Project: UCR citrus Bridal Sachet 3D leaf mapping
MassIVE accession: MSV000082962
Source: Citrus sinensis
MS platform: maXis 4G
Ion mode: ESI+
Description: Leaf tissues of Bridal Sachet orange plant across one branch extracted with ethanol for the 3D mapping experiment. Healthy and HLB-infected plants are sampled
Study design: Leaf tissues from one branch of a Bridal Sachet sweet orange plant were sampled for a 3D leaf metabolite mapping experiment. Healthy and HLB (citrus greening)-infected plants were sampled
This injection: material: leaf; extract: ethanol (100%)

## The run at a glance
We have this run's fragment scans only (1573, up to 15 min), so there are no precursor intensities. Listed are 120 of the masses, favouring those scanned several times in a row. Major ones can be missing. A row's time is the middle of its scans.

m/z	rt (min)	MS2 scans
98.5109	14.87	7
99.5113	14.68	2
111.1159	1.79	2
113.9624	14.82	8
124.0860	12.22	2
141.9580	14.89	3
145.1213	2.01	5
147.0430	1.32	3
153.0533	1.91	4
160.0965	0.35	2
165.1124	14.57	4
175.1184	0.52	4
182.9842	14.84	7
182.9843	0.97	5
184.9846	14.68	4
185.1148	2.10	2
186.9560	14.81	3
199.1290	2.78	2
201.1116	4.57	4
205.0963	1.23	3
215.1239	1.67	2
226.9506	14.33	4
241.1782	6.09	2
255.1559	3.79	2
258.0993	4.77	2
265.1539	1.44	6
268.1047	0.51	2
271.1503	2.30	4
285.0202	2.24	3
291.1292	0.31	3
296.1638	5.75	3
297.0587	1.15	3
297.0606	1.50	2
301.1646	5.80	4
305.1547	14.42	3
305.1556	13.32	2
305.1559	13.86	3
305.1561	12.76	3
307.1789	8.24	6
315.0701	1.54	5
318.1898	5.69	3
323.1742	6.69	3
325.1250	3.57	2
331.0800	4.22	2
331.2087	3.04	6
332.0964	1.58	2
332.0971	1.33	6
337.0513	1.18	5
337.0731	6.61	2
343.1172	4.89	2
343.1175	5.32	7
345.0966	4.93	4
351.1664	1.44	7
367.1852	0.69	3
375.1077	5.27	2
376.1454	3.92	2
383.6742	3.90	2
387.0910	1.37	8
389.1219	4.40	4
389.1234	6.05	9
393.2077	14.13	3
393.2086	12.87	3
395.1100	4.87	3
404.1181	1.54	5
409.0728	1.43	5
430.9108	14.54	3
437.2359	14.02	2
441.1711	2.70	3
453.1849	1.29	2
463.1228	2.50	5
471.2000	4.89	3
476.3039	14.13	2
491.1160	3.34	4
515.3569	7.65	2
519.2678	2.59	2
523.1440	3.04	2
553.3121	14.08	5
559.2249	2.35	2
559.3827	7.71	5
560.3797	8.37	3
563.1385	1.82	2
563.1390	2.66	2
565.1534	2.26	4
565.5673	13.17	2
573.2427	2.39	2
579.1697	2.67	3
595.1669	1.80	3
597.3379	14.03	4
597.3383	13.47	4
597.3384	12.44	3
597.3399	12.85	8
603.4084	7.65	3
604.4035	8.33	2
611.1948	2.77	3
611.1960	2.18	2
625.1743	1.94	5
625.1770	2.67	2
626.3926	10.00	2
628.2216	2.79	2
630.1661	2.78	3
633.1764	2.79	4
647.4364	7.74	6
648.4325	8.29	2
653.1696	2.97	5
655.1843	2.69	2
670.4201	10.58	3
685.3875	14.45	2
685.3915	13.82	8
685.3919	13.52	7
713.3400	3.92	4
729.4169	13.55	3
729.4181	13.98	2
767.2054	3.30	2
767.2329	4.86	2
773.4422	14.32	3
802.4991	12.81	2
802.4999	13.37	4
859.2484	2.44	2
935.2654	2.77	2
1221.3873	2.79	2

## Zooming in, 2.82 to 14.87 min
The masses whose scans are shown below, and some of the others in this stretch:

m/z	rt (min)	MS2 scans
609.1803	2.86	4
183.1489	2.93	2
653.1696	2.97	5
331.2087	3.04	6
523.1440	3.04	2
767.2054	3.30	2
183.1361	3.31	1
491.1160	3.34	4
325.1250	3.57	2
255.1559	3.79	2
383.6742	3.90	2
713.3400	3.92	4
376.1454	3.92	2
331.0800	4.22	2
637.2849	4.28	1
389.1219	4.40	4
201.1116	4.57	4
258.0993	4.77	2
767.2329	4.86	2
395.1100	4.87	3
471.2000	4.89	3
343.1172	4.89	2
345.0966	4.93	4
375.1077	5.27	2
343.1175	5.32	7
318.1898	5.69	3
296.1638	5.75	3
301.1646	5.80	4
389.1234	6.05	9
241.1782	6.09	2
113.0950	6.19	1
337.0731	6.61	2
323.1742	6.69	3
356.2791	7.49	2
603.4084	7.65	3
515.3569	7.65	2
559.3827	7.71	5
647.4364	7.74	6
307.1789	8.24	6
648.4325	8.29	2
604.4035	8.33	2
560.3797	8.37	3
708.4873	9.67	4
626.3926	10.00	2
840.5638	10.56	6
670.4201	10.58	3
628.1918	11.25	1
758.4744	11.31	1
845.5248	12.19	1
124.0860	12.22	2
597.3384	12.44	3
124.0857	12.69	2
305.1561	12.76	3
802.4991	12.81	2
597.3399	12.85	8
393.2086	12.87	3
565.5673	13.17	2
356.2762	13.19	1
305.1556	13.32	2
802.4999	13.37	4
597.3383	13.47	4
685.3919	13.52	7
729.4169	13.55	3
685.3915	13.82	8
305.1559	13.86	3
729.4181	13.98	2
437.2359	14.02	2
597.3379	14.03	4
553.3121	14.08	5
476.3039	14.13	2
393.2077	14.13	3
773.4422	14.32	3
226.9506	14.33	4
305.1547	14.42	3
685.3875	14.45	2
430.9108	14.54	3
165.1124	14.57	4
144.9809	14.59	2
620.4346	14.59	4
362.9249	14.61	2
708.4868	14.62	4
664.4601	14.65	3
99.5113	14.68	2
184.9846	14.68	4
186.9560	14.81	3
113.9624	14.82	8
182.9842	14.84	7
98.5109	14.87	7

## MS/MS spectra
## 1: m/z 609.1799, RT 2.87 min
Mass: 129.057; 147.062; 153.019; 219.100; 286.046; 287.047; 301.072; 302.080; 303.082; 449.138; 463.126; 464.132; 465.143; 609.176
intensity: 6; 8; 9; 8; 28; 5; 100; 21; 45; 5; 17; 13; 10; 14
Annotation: [M+H]+ of C28H32O15; a weak lead is Diosmin, COc1ccc(-c2cc(=O)c3c(O)cc(OC4OC(COC5OC(C)C(O)C(O)C5O)C(O)C(O)C4O)cc3o2)cc1O or something close to it. Likely class: Flavonoids.
Fragment ions:
- 153.019 C7H5O4+
- 219.100 C13H15O3+
- 301.072 C16H13O6+
- 303.082 C16H15O6+
- 449.138 C22H25O10+
- 463.126 C22H23O11+
- 609.176 precursor

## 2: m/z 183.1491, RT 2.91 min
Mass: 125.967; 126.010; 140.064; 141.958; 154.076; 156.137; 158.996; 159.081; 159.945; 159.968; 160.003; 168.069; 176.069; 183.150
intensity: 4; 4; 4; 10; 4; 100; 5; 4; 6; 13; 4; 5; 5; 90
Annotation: Likely formula C10H18N2O ([M+H]+, ion C10H19N2O+). This scan alone may not settle the call.
Fragment ions:
- 156.137 C9H18NO+ loss of HCN
- 183.150 precursor

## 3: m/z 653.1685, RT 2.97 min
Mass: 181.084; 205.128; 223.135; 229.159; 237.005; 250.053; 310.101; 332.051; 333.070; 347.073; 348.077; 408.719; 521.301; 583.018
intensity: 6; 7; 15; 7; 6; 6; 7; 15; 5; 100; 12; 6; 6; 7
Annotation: Likely formula C29H32O17 ([M+H]+, ion C29H33O17+). This scan alone may not settle the call.
Fragment ions:
- 181.084 C10H13O3+
- 229.159 C16H21O+
- 347.073 C17H15O8+

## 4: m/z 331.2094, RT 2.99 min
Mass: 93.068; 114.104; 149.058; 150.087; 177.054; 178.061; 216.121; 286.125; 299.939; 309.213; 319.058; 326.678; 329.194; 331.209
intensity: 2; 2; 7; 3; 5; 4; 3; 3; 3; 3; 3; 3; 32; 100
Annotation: Ion formula C15H32NaO6+; adduct and structure open. Another ion of the same compound would help confirm this.

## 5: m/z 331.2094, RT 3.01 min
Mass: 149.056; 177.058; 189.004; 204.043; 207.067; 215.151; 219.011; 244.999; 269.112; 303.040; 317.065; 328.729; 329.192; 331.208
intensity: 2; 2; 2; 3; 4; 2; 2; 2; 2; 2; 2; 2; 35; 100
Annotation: Ion formula C15H32NaO6+; adduct and structure open. Another ion of the same compound would help confirm this.

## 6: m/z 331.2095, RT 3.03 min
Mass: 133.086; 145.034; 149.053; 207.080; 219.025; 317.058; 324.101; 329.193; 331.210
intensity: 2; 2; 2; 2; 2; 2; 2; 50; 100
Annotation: Best ion formula, uncertain: C15H32NaO6+. Another ion of the same compound would help confirm this.

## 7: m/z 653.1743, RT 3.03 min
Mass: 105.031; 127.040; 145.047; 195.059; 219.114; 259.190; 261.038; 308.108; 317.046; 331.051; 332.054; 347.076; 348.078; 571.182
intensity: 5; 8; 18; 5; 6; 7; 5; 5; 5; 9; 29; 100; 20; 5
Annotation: Likely formula C29H32O17 ([M+H]+, ion C29H33O17+).
Fragment ions:
- 261.038 C13H9O6+
- 347.076 C17H15O8+

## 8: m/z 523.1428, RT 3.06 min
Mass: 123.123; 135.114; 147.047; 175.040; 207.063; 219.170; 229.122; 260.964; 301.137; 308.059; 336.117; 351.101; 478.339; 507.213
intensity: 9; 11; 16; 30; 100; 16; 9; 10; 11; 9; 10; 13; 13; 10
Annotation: Likely formula C24H26O13 ([M+H]+, ion C24H27O13+). Likely class: Organooxygen compounds. This scan alone may not settle the call.
Fragment ions:
- 175.040 C10H7O3+
- 207.063 C11H11O4+
- 229.122 C15H17O2+

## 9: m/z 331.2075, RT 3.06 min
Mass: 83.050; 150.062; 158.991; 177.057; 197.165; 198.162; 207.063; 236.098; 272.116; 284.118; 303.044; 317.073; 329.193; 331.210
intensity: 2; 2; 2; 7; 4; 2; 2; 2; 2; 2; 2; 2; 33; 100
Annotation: Best ion formula, uncertain: C15H32NaO6+. Another ion of the same compound would help confirm this.

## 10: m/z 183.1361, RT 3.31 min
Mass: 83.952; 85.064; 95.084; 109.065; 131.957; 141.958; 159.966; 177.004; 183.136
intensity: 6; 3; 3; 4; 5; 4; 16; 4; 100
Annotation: Ion formula C9H20NaO2+; adduct and structure open. Another ion of the same compound would help confirm this.

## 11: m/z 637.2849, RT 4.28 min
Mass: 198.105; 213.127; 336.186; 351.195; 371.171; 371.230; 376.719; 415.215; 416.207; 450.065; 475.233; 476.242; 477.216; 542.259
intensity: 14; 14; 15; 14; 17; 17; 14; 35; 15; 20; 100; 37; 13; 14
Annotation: Likely formula C32H44O13 ([M+H]+, ion C32H45O13+). This scan alone may not settle the call.
Fragment ions:
- 213.127 C15H17O+
- 351.195 C23H27O3+
- 371.171 C18H27O8+
- 415.215 C17H35O11+
- 475.233 C26H35O8+

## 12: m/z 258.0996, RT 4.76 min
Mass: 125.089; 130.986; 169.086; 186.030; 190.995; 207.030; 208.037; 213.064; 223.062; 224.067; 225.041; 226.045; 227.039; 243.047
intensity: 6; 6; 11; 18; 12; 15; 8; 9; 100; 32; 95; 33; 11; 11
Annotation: Reads as siloxane background ion.

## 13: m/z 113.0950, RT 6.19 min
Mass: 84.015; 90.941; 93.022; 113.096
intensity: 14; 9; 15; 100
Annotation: Ion formula C7H13O+; adduct and structure open. This scan alone may not settle the call.

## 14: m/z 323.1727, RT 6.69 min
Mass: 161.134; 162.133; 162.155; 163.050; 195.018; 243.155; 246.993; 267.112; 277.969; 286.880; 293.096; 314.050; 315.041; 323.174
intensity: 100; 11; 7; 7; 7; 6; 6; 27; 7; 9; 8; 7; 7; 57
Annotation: Ion formula C20H23N2O2+; adduct and structure open. This scan alone may not settle the call.

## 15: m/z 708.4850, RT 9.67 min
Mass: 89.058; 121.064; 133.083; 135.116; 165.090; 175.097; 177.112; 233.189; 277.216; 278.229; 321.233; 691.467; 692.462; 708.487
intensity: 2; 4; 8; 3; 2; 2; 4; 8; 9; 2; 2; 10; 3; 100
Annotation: Ion formula C36H70NO12+; adduct and structure open. This scan alone may not settle the call.
Fragment ions:
- 89.058 C4H9O2+
- 121.064 C8H9O+
- 135.116 C10H15+
- 165.090 C10H13O2+
- 175.097 C8H15O4+
- 177.112 C8H17O4+
- 233.189 C16H25O+
- 277.216 C18H29O2+
- 692.462 C35H66NO12+ loss of CH4
- 708.487 precursor

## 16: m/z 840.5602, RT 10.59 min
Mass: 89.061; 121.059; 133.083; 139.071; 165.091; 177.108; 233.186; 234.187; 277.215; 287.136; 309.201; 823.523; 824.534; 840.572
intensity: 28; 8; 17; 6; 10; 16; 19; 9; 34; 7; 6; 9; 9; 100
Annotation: Best ion formula, uncertain: C42H82NO15+. This scan alone may not settle the call.

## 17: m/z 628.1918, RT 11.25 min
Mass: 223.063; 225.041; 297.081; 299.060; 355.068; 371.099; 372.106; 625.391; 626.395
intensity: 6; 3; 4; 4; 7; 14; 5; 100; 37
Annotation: Reads as siloxane background ion. This scan alone may not settle the call.

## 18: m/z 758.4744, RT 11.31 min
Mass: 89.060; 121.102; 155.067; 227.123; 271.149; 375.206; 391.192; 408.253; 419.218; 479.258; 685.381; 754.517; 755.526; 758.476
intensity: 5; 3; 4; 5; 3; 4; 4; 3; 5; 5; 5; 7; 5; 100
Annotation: Small ions: 121.102 C9H13+, 89.060 C4H9O2+. Often a marker: 89.060 (polyethylene glycol unit); isomers are possible. No formula scored well. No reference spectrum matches.

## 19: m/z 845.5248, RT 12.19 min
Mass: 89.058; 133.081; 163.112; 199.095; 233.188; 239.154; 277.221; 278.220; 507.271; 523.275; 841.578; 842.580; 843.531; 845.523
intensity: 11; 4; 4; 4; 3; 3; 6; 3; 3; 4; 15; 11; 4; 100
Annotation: Ion formula C42H78NaO15+; adduct and structure open. Another ion of the same compound would help confirm this.

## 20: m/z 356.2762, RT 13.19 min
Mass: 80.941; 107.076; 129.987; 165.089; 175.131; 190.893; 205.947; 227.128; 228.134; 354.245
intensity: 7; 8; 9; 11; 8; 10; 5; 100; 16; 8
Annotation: [M+NH4]+ of C20H34O4; best candidate, uncertain: CC(C)(C)CC(C)(C)c1ccc(OCCOCCOCCO)cc1. This scan alone may not settle the call.
Fragment ions:
- 165.089 C10H13O2+
- 175.131 C9H19O3+
- 227.128 C12H19O4+
Ranked candidates for C20H34O4 [M+NH4]+:
- 0.63 CC(C)(C)CC(C)(C)c1ccc(OCCOCCOCCO)cc1
- 0.03 CCCCCC(C)(C)c1ccc(OCCOCCOCCO)cc1
- 0.34 something else

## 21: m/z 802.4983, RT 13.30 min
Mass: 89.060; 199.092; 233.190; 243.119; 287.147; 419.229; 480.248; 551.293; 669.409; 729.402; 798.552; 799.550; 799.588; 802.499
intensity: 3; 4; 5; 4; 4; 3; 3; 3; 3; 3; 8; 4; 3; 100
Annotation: Small ions: 89.060 C4H9O2+. Often a marker: 89.060 (polyethylene glycol unit); isomers are possible. No formula scored well. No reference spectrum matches.

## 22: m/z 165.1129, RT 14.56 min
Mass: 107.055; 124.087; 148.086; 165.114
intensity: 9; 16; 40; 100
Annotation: Ion formula C8H13N4+; adduct and structure open. This scan alone may not settle the call.
Fragment ions:
- 124.087 C6H10N3+ loss of C2H3N
- 148.086 C8H10N3+ loss of NH3
- 165.114 precursor

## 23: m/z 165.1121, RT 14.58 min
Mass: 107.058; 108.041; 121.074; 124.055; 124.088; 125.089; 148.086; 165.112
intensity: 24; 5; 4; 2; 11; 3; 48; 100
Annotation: Likely formula C8H12N4 ([M+H]+, ion C8H13N4+). This scan alone may not settle the call.
Fragment ions:
- 124.088 C6H10N3+ loss of C2H3N
- 148.086 C8H10N3+ loss of NH3
- 165.112 precursor

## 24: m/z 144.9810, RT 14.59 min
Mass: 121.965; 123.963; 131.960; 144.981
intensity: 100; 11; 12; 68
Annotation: Reads as inorganic or metal-containing ion.

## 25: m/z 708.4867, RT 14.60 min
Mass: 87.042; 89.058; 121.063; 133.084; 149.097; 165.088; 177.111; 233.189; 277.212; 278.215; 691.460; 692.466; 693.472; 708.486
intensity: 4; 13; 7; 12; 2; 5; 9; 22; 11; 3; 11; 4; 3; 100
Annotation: [M+NH4]+ of C36H66O12; a weak lead is Octoxynol-11, CC(C)(C)CC(C)(C)c1ccc(OCCOCCOCCOCCOCCOCCOCCOCCOCCOCCOCCO)cc1 or something close to it.
Fragment ions:
- 87.042 C4H7O2+
- 89.058 C4H9O2+
- 121.063 C8H9O+
- 133.084 C6H13O3+
- 149.097 C10H13O+
- 177.111 C8H17O4+
- 233.189 C16H25O+
- 691.460 C36H67O12+ loss of NH3
- 708.486 precursor
Ranked candidates for C36H66O12 [M+NH4]+:
- 0.12 Octoxynol-11, CC(C)(C)CC(C)(C)c1ccc(OCCOCCOCCOCCOCCOCCOCCOCCOCCOCCOCCO)cc1
- 0.12 CCCCCCCCc1ccc(OCCOCCOCCOCCOCCOCCOCCOCCOCCOCCOCCO)cc1
- 0.76 something else

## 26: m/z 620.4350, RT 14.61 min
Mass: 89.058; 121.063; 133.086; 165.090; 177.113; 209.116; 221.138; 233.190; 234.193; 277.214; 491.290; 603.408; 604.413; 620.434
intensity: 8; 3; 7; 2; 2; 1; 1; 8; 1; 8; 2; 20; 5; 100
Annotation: [M+NH4]+ of C32H58O10; best candidate, uncertain: Igepal CA, CC(C)(C)CC(C)(C)c1ccc(OCCOCCOCCOCCOCCOCCOCCOCCOCCO)cc1. Likely class: Benzene and substituted derivatives.
Fragment ions:
- 89.058 C4H9O2+
- 121.063 C8H9O+
- 133.086 C6H13O3+
- 165.090 C10H13O2+
- 177.113 C8H17O4+
- 209.116 C12H17O3+
- 221.138 C10H21O5+
- 233.190 C16H25O+
- 277.214 C18H29O2+
- 603.408 C32H59O10+ loss of NH3
- 620.434 precursor
Ranked candidates for C32H58O10 [M+NH4]+:
- 0.60 Igepal CA, CC(C)(C)CC(C)(C)c1ccc(OCCOCCOCCOCCOCCOCCOCCOCCOCCO)cc1
- 0.13 CCCCCCCCc1ccc(OCCOCCOCCOCCOCCOCCOCCOCCOCCO)cc1
- 0.27 something else

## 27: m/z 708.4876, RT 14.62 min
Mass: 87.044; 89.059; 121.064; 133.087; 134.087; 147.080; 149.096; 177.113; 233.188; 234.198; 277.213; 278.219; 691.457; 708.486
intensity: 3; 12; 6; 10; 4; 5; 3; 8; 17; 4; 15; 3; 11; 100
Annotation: Best ion formula, uncertain: C36H70NO12+.
Fragment ions:
- 87.044 C4H7O2+
- 89.059 C4H9O2+
- 121.064 C8H9O+
- 133.087 C6H13O3+
- 147.080 C10H11O+
- 149.096 C10H13O+
- 177.113 C8H17O4+
- 233.188 C16H25O+
- 277.213 C18H29O2+
- 691.457 C36H67O12+ loss of NH3
- 708.486 precursor

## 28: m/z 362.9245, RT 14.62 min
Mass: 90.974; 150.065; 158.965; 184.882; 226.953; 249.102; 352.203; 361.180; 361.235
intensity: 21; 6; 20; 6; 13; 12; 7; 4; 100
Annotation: Reads as salt cluster ion. This scan alone may not settle the call.

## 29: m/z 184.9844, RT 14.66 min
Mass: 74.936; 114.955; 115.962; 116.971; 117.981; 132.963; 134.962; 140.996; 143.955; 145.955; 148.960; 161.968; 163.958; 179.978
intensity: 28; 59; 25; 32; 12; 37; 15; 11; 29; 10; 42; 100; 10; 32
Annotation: Reads as inorganic or metal-containing ion.

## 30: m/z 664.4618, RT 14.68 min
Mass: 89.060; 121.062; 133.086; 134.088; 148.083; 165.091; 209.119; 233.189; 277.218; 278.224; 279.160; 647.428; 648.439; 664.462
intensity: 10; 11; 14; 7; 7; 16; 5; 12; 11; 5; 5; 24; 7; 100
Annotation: [M+NH4]+ of C34H62O11; best candidate, uncertain: Oxtoxynol-10, CC(C)(C)CC(C)(C)c1ccc(OCCOCCOCCOCCOCCOCCOCCOCCOCCOCCO)cc1. Likely class: Benzene and substituted derivatives. This scan alone may not settle the call.
Fragment ions:
- 89.060 C4H9O2+
- 133.086 C6H13O3+
- 165.091 C10H13O2+
- 233.189 C16H25O+
- 277.218 C18H29O2+
- 279.160 C16H23O4+
- 647.428 C34H63O11+ loss of NH3
- 664.462 precursor
Ranked candidates for C34H62O11 [M+NH4]+:
- 0.56 Oxtoxynol-10, CC(C)(C)CC(C)(C)c1ccc(OCCOCCOCCOCCOCCOCCOCCOCCOCCOCCO)cc1
- 0.06 CCCCCCCCc1ccc(OCCOCCOCCOCCOCCOCCOCCOCCOCCOCCO)cc1
- 0.04 CCCCCC(C)(C)c1ccc(OCCOCCOCCOCCOCCOCCOCCOCCOCCOCCO)cc1
- 0.03 CC(C)(C)c1ccc(OCCOCCOCCOCCOCCOCCOCCOCCOCCOCCO)c(C(C)(C)C)c1
- 0.31 something else

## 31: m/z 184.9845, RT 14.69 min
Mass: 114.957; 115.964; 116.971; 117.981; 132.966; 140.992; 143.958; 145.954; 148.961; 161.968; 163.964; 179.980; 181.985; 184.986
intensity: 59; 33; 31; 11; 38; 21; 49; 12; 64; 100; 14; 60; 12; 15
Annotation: Reads as inorganic or metal-containing ion.

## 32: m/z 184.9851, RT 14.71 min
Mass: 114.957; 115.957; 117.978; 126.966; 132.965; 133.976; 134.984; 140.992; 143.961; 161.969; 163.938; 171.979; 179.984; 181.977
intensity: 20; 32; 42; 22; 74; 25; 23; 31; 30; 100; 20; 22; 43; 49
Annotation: Reads as inorganic or metal-containing ion. This scan alone may not settle the call.

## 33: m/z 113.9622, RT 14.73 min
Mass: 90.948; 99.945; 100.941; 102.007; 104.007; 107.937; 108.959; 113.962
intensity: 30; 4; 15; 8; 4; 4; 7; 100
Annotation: Probably not a sample metabolite as such: iron adduct ion, FeC2H4NO+. This scan alone may not settle the call.

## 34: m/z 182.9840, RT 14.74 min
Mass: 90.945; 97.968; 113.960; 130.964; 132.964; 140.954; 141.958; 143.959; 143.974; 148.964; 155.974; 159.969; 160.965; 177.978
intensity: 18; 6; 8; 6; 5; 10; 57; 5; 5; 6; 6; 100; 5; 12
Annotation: Reads as inorganic or metal-containing ion.

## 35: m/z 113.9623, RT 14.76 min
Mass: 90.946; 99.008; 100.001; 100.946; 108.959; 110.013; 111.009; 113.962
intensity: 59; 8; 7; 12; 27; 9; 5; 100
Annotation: Reads as inorganic or metal-containing ion.

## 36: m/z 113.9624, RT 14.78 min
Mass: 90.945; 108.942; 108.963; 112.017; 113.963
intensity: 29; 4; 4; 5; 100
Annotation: Reads as inorganic or metal-containing ion.

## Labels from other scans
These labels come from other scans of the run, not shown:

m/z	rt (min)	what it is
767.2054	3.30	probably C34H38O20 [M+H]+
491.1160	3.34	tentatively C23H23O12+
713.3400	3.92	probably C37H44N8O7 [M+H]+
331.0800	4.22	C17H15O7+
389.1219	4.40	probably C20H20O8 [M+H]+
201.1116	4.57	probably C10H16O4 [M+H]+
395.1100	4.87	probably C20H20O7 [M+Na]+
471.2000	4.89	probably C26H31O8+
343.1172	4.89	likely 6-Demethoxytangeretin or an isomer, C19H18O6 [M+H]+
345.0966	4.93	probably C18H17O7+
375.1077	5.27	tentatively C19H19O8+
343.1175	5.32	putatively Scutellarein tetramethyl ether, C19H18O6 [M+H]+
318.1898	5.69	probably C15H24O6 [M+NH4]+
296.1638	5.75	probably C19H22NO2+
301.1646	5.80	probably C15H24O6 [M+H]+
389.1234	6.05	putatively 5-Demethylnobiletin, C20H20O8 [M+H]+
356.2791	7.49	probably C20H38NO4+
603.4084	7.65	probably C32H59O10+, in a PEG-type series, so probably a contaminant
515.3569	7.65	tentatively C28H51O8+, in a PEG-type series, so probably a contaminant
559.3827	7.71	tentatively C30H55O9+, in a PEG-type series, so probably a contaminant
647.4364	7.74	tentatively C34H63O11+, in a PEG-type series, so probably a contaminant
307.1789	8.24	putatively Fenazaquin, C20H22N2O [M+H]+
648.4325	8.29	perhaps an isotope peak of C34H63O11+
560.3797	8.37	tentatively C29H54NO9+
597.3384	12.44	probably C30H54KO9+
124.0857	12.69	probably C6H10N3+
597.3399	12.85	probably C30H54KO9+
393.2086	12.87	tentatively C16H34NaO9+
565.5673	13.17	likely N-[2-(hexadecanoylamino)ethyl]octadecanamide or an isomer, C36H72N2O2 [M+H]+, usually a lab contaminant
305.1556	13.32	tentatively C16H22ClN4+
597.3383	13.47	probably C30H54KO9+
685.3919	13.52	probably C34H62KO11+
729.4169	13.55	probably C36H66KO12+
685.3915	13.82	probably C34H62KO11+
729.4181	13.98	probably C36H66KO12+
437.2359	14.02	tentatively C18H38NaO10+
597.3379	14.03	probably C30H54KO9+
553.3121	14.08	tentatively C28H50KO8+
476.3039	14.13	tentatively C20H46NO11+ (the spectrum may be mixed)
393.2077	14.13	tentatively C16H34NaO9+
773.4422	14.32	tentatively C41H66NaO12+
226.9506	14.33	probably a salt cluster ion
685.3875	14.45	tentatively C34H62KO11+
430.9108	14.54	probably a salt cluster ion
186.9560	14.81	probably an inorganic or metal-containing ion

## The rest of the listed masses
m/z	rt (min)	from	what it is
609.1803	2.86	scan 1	tentatively Diosmin or an isomer, C28H32O15 [M+H]+
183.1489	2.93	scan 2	probably C10H18N2O [M+H]+
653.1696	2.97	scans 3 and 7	probably C29H32O17 [M+H]+
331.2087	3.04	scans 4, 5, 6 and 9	probably C15H32NaO6+
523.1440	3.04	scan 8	probably C24H26O13 [M+H]+
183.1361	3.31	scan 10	probably C9H20NaO2+
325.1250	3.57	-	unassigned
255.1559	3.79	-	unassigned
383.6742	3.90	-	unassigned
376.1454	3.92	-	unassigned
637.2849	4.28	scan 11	probably C32H44O13 [M+H]+
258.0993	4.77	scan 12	probably a siloxane background ion
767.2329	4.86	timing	probably [2M+Na]+ of the molecule that gives 395.1100 (C20H20O7)
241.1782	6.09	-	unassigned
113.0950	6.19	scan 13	probably C7H13O+
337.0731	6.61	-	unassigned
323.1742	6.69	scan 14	probably C20H23N2O2+
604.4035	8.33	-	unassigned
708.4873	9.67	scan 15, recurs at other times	probably C36H70NO12+ (perhaps background, or a peak's tail)
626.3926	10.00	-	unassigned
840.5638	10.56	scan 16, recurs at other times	tentatively C42H82NO15+ (perhaps background, or a peak's tail)
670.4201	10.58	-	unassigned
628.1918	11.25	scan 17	probably a siloxane background ion
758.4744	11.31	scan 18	unassigned
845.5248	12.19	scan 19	probably C42H78NaO15+
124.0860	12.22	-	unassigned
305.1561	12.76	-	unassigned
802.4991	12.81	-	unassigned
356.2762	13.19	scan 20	tentatively CC(C)(C)CC(C)(C)c1ccc(OCCOCCOCCO)cc1, C20H34O4 [M+NH4]+, usually a lab contaminant
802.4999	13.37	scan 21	unassigned
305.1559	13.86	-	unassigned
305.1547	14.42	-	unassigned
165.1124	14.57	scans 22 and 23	probably C8H12N4 [M+H]+
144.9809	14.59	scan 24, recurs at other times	probably an inorganic or metal-containing ion (perhaps background, or a peak's tail)
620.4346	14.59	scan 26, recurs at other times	tentatively Igepal CA, C32H58O10 [M+NH4]+, usually a lab contaminant (perhaps background, or a peak's tail)
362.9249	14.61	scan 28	probably a salt cluster ion
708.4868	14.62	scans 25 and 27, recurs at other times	tentatively Octoxynol-11 or an isomer, C36H66O12 [M+NH4]+, usually a lab contaminant (perhaps background, or a peak's tail)
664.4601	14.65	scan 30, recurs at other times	tentatively Oxtoxynol-10, C34H62O11 [M+NH4]+, usually a lab contaminant (perhaps background, or a peak's tail)
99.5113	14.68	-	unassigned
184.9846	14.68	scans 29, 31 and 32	probably an inorganic or metal-containing ion
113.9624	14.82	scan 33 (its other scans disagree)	probably an iron adduct ion
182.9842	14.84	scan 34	probably an inorganic or metal-containing ion
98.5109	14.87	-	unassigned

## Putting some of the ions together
- At 4.87 min, 2 masses probably come from one molecule, C20H20O7: 395.1100 [M+Na]+ and 767.2329 [2M+Na]+.